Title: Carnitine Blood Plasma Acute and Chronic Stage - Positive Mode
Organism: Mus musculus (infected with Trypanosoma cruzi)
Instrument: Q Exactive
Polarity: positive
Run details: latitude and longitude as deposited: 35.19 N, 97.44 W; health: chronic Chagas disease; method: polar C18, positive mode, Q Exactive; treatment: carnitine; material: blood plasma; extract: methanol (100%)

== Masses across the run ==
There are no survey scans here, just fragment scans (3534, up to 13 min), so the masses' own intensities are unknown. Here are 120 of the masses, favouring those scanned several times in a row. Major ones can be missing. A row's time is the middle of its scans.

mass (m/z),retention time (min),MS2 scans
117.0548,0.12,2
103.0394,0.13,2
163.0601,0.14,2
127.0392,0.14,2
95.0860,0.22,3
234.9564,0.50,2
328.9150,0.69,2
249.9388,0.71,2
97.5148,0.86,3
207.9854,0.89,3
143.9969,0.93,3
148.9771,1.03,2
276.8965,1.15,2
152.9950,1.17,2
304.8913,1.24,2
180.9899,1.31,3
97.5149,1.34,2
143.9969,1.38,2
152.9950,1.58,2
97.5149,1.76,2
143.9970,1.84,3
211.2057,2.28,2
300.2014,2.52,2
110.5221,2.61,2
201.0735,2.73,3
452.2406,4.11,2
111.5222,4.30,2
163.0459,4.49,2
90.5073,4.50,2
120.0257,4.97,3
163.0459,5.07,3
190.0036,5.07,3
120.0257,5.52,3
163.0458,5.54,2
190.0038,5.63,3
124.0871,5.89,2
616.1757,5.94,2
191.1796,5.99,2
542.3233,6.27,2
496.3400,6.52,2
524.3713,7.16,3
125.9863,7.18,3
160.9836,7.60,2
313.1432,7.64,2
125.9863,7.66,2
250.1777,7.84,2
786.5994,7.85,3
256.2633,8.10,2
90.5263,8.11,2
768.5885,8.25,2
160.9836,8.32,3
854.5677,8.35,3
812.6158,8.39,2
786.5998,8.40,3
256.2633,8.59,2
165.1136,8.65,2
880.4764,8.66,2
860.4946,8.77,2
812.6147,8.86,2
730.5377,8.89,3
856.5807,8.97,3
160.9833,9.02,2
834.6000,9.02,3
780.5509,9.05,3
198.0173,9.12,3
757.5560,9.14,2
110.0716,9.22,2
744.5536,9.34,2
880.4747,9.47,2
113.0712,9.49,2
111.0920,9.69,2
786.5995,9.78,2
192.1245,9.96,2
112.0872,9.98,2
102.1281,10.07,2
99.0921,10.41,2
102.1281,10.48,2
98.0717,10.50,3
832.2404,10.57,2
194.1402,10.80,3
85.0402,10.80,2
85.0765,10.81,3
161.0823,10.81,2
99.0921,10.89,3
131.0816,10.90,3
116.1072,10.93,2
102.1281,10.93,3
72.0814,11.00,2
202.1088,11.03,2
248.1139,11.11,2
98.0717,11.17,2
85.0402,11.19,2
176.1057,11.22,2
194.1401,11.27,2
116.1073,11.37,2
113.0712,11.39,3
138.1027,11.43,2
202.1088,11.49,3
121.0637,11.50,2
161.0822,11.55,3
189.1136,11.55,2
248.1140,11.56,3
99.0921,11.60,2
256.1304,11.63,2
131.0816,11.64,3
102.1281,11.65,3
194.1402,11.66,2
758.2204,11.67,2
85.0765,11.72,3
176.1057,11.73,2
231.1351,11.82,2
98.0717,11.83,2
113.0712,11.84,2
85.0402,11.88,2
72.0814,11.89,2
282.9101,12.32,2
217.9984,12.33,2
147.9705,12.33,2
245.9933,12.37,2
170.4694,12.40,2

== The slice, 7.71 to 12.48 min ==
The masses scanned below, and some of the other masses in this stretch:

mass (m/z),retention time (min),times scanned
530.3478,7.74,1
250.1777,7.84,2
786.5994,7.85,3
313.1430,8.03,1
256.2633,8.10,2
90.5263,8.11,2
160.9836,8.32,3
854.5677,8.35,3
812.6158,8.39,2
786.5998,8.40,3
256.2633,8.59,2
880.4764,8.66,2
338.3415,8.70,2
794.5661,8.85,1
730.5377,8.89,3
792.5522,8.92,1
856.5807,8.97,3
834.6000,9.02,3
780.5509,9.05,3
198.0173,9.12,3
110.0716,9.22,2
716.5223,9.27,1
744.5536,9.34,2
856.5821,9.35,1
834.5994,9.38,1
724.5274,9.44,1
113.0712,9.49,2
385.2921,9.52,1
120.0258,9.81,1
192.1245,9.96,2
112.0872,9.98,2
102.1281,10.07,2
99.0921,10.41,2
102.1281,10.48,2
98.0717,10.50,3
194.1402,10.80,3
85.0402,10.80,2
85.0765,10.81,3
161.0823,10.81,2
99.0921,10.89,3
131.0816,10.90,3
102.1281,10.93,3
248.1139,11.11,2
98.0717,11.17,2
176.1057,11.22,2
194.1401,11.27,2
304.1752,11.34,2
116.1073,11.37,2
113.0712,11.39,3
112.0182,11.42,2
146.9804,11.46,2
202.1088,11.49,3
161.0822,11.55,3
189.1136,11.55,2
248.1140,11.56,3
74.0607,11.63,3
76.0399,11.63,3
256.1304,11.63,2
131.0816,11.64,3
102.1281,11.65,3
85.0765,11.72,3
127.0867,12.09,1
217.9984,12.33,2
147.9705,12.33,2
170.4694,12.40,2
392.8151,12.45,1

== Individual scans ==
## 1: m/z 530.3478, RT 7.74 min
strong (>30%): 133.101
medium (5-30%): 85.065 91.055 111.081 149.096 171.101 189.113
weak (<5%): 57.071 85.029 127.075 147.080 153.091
C31H48NO6+; most likely C31H44O6 as [M+NH4]+. No structure assigned. Likely class: Benzene and substituted derivatives.
Peak assignments:
189.113 C9H17O4+
171.101 C9H15O3+
153.091 C9H13O2+
149.096 C10H13O+
147.080 C10H11O+
133.101 C10H13+
127.075 C7H11O2+
111.081 C7H11O+
91.055 C7H7+
85.065 C5H9O+
85.029 C4H5O2+
57.071 C4H9+

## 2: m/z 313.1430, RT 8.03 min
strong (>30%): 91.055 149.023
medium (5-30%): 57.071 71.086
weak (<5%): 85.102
Ion formula C19H21O4+; adduct and structure open. Likely class: Benzene and substituted derivatives.
Peak assignments:
149.023 C8H5O3+ (loss of C11H16O)
91.055 C7H7+
85.102 C6H13+
71.086 C5H11+
57.071 C4H9+

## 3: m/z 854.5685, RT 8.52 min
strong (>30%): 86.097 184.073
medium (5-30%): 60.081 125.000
Fragments are those of a phosphatidylcholine. Mass fits PC 42:10, C50H80NO8P, as [M+H]+.
Peak assignments:
184.073 C5H15NO4P+
125.000 C2H6O4P+
86.097 C5H12N+
60.081 C3H10N+

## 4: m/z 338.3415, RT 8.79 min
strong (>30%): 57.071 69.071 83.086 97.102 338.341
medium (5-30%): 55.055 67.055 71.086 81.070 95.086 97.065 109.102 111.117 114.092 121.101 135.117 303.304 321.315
Ion formula C22H44NO+; adduct and structure open. Likely class: Fatty Acyls.
Peak assignments:
338.341 C22H44NO+ (precursor)
321.315 C22H41O+ (loss of NH3)
303.304 C22H39+ (loss of H2O + NH3)
135.117 C10H15+
121.101 C9H13+
114.092 C6H12NO+
111.117 C8H15+
109.102 C8H13+
97.102 C7H13+
97.065 C6H9O+
95.086 C7H11+
83.086 C6H11+
81.070 C6H9+
71.086 C5H11+
69.071 C5H9+
67.055 C5H7+
57.071 C4H9+
55.055 C4H7+

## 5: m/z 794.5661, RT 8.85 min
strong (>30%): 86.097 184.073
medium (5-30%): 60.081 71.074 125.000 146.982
Ion formula C43H82NNaO8P+; adduct and structure open. Likely class: Glycerophospholipids. Another ion of the same compound would help confirm this.
Peak assignments:
146.982 C2H5NaO4P+
86.097 C5H12N+
60.081 C3H10N+

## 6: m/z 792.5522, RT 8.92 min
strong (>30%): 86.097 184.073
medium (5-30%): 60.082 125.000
Ion formula C45H79NO8P+; adduct and structure open. Likely class: Glycerophospholipids.
Peak assignments:
184.073 C5H15NO4P+
125.000 C2H6O4P+
86.097 C5H12N+
60.082 C3H10N+

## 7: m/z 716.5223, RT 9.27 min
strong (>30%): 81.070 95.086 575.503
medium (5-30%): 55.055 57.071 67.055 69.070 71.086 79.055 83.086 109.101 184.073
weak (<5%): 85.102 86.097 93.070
Ion formula C39H75NO8P+; adduct and structure open. Likely class: Glycerophospholipids.
Peak assignments:
575.503 C37H67O4+ (loss of C2H8NO4P)
184.073 C5H15NO4P+
109.101 C8H13+
95.086 C7H11+
93.070 C7H9+
86.097 C5H12N+
85.102 C6H13+
83.086 C6H11+
81.070 C6H9+
79.055 C6H7+
71.086 C5H11+
69.070 C5H9+
67.055 C5H7+
57.071 C4H9+
55.055 C4H7+

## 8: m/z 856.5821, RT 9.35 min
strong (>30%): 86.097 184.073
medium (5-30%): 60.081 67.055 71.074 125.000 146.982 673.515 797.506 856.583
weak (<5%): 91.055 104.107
[M+H]+ of PC 42:9, C50H82NO8P.
Peak assignments:
856.583 C50H83NO8P+ (precursor)
184.073 C5H15NO4P+
125.000 C2H6O4P+
104.107 C5H14NO+
91.055 C7H7+
86.097 C5H12N+
67.055 C5H7+
60.081 C3H10N+

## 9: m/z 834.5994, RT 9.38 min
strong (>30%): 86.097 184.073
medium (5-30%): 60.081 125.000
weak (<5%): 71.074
Fragments are those of a phosphatidylcholine. Mass fits PC 40:6, C48H84NO8P, as [M+H]+.
Peak assignments:
184.073 C5H15NO4P+
125.000 C2H6O4P+
86.097 C5H12N+
60.081 C3H10N+

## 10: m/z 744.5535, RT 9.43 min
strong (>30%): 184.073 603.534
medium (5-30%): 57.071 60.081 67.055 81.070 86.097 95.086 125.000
Ion formula C41H79NO8P+; adduct and structure open. Likely class: Glycerophospholipids.
Peak assignments:
603.534 C39H71O4+ (loss of C2H8NO4P)
184.073 C5H15NO4P+
125.000 C2H6O4P+
95.086 C7H11+
86.097 C5H12N+
81.070 C6H9+
67.055 C5H7+
60.081 C3H10N+
57.071 C4H9+

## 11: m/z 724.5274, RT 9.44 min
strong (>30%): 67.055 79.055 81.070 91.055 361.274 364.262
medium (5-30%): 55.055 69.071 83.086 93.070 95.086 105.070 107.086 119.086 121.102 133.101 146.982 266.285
Ion formula C41H75NO7P+; adduct and structure open. Likely class: Glycerophospholipids.
Peak assignments:
364.262 C18H39NO4P+
361.274 C23H37O3+
266.285 C18H36N+
133.101 C10H13+
121.102 C9H13+
119.086 C9H11+
107.086 C8H11+
105.070 C8H9+
95.086 C7H11+
93.070 C7H9+
91.055 C7H7+
83.086 C6H11+
81.070 C6H9+
79.055 C6H7+
69.071 C5H9+
67.055 C5H7+
55.055 C4H7+

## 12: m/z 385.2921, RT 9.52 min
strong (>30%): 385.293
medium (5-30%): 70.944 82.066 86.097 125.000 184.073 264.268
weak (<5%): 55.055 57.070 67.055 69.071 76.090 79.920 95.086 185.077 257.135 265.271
Small ions: 95.086 C7H11+, 86.097 C5H12N+, 82.066 C5H8N+, 69.071 C5H9+, 67.055 C5H7+, 57.070 C4H9+.

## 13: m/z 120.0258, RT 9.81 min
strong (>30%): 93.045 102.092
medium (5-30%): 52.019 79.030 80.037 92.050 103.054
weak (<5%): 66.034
Not annotated.

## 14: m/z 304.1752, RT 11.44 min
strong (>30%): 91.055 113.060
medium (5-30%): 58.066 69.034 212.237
Likely C=C(C)C(=O)OCCOCCOCCOC(=O)C(=C)C (C14H22O6, [M+NH4]+). Likely class: Carboxylic acids and derivatives.
Peak assignments:
113.060 C6H9O2+ (loss of C8H17NO4)
91.055 C7H7+
69.034 C4H5O+
Ranked candidates for C14H22O6 [M+NH4]+:
C=C(C)C(=O)OCCOCCOCCOC(=O)C(=C)C 0.75
something else 0.25

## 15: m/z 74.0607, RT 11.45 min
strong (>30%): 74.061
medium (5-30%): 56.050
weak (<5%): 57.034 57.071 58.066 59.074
Best ion formula, uncertain: C3H8NO+.
Peak assignments:
74.061 C3H8NO+ (precursor)
57.034 C3H5O+ (loss of NH3)
56.050 C3H6N+ (loss of H2O)
Ranked candidates for C3H7NO [M+H]+:
2-aminoprop-2-en-1-ol, C=C(N)CO 0.15
N-Methylacetamide, CNC(C)=O 0.11
Propanamide, CCC(N)=O 0.09
3-aminoprop-2-en-1-ol, NC=CCO 0.08
Aminoacetone, CC(=O)CN 0.07
something else 0.50

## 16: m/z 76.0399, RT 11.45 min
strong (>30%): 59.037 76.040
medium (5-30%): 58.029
Best ion formula, uncertain: C2H6NO2+.
Peak assignments:
76.040 C2H6NO2+ (precursor)
58.029 C2H4NO+ (loss of H2O)
Ranked candidates for C2H5NO2 [M+H]+:
N,N-dihydroxyethenamine, C=CN(O)O 0.11
Glycine, NCC(=O)O 0.08
Nitroethane, CC[N+](=O)[O-] 0.06
2-hydroxyacetamide, NC(=O)CO 0.05
Acetohydroxamic acid, CC(=O)NO 0.04
something else 0.66

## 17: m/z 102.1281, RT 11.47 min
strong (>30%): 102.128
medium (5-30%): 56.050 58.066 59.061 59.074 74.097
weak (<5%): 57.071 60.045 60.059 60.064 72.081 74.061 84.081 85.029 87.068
[M+H]+ of C6H15N; best candidate, uncertain: Triethylamine, CCN(CC)CC. Likely class: Organonitrogen compounds.
Peak assignments:
102.128 C6H16N+ (precursor)
74.097 C4H12N+ (loss of C2H4)
72.081 C4H10N+ (loss of C2H6)
58.066 C3H8N+ (loss of C3H8)
57.071 C4H9+ (loss of C2H7N)
Ranked candidates for C6H15N [M+H]+:
Triethylamine, CCN(CC)CC 0.58
N,N-dimethylbutylamine, CCCCN(C)C 0.04
hexylamine, CCCCCCN 0.03
something else 0.35

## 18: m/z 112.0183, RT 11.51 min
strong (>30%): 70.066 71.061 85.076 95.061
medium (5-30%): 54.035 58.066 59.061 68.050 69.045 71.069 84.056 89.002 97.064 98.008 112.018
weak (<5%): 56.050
Unknown.

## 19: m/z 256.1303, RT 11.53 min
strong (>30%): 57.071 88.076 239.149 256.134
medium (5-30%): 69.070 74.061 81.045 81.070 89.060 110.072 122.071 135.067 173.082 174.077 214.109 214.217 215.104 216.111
Best ion formula, uncertain: C12H14N7+. A better scan would help confirm this.
Peak assignments:
256.134 C12H14N7+ (precursor)
216.111 C10H12N6+•
215.104 C10H11N6+ (loss of C2H3N)
214.109 C11H12N5+ (loss of CH2N2)
174.077 C8H8N5+ (loss of C4H6N2)
173.082 C9H9N4+ (loss of C3H5N3)
135.067 C6H7N4+ (loss of C6H7N3)
122.071 C6H8N3+ (loss of C6H6N4)
110.072 C5H8N3+ (loss of C7H6N4)
81.070 C6H9+ (loss of C6H5N7)
81.045 C4H5N2+ (loss of C8H9N5)
69.070 C5H9+ (loss of C7H5N7)
57.071 C4H9+ (loss of C8H5N7)

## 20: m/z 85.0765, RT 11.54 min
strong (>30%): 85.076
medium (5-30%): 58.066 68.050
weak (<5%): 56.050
C4H9N2+; most likely C4H8N2 as [M+H]+. No structure assigned.
Peak assignments:
85.076 C4H9N2+ (precursor)
68.050 C4H6N+ (loss of NH3)
58.066 C3H8N+ (loss of HCN)
56.050 C3H6N+ (loss of CH3N)
Ranked candidates for C4H8N2 [M+H]+:
4-aminobutanenitrile, N#CCCCN 0.11
2-methylpropane-1,3-diimine, CC(C=N)C=N 0.04
something else 0.85

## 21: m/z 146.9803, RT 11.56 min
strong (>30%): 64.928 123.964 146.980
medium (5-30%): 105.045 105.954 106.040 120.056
Probably not a sample metabolite as such: magnesium adduct ion, MgC2H4N2O2Cl+.

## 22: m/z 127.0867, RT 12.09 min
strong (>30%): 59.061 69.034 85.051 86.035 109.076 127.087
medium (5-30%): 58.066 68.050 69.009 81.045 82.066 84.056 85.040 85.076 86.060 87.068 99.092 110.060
Ion formula C6H11N2O+; adduct and structure open.
Peak assignments:
127.087 C6H11N2O+ (precursor)
110.060 C6H8NO+ (loss of NH3)
109.076 C6H9N2+ (loss of H2O)
99.092 C5H11N2+ (loss of CO)
86.060 C4H8NO+ (loss of C2H3N)
85.076 C4H9N2+ (loss of C2H2O)
85.040 C3H5N2O+ (loss of C3H6)
82.066 C5H8N+ (loss of CH3NO)
81.045 C4H5N2+ (loss of C2H6O)
69.034 C4H5O+ (loss of C2H6N2)
69.009 C2HN2O+ (loss of C4H10)
68.050 C4H6N+ (loss of C2H5NO)
59.061 C2H7N2+ (loss of C4H4O)
58.066 C3H8N+ (loss of C3H3NO)

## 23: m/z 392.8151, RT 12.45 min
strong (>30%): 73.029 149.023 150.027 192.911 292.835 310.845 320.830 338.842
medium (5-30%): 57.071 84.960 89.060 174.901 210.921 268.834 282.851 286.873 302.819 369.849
Likely inorganic or metal-containing ion.

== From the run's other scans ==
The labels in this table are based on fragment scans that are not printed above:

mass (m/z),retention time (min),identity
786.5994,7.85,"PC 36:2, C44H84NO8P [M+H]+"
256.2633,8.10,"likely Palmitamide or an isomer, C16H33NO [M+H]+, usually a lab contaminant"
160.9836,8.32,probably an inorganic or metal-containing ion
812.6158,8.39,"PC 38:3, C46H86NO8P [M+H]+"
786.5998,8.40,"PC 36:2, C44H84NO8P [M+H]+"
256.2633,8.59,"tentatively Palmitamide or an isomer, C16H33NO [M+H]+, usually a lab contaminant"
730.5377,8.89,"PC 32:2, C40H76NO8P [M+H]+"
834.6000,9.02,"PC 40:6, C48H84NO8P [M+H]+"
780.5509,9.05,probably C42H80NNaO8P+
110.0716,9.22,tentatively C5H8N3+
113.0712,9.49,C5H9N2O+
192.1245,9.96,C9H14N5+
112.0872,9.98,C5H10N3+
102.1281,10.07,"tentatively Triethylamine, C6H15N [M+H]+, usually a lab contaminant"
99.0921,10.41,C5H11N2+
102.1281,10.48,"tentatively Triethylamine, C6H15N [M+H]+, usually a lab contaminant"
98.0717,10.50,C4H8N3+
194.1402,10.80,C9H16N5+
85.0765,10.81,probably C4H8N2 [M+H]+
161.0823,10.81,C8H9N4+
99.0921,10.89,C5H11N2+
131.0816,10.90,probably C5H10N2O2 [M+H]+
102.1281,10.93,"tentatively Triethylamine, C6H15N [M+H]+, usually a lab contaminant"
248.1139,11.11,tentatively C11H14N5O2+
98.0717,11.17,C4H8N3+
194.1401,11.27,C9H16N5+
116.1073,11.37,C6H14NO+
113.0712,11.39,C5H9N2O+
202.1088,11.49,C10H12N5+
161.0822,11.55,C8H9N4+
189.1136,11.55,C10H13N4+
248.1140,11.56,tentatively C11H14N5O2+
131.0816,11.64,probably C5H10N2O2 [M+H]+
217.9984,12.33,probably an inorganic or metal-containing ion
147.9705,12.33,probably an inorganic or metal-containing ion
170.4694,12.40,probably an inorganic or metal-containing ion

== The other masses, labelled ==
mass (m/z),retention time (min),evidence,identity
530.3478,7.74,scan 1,probably C31H44O6 [M+NH4]+
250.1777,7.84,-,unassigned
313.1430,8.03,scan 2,C19H21O4+
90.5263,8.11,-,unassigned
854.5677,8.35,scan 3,"PC 42:10, C50H80NO8P [M+H]+"
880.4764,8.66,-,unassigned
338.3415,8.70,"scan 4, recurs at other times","C22H44NO+ (perhaps background, or a peak's tail)"
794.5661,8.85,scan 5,probably C43H82NNaO8P+
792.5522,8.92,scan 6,C45H79NO8P+
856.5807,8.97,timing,probably [M+Na]+ of the molecule that gives 834.6000 (PC 40:6)
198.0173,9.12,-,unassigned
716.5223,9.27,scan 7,C39H75NO8P+
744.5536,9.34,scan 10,C41H79NO8P+
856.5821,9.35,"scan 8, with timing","PC 42:9, C50H82NO8P [M+H]+, though it may just be [M+Na]+ of the molecule that gives 834.5994 (PC 40:6)"
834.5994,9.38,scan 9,"PC 40:6, C48H84NO8P [M+H]+"
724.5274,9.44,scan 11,C41H75NO7P+
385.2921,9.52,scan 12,unassigned
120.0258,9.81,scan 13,unassigned
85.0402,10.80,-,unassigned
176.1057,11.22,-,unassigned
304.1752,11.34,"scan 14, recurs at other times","likely C=C(C)C(=O)OCCOCCOCCOC(=O)C(=C)C, C14H22O6 [M+NH4]+, usually a lab contaminant (perhaps background, or a peak's tail)"
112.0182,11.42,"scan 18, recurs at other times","unassigned (perhaps background, or a peak's tail)"
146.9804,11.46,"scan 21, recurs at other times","probably a magnesium adduct ion (perhaps background, or a peak's tail)"
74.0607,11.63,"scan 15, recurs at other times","tentatively C3H8NO+ (perhaps background, or a peak's tail)"
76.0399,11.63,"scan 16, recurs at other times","tentatively C2H6NO2+ (perhaps background, or a peak's tail)"
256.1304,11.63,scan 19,tentatively C12H14N7+
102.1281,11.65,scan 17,"tentatively Triethylamine, C6H15N [M+H]+, usually a lab contaminant"
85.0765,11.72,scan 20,probably C4H8N2 [M+H]+
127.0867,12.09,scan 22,C6H11N2O+
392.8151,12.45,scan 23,probably an inorganic or metal-containing ion

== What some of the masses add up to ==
- At 9.02 min, 2 masses probably come from one molecule, PC 40:6 (C48H84NO8P): 834.6000 [M+H]+ and 856.5807 [M+Na]+.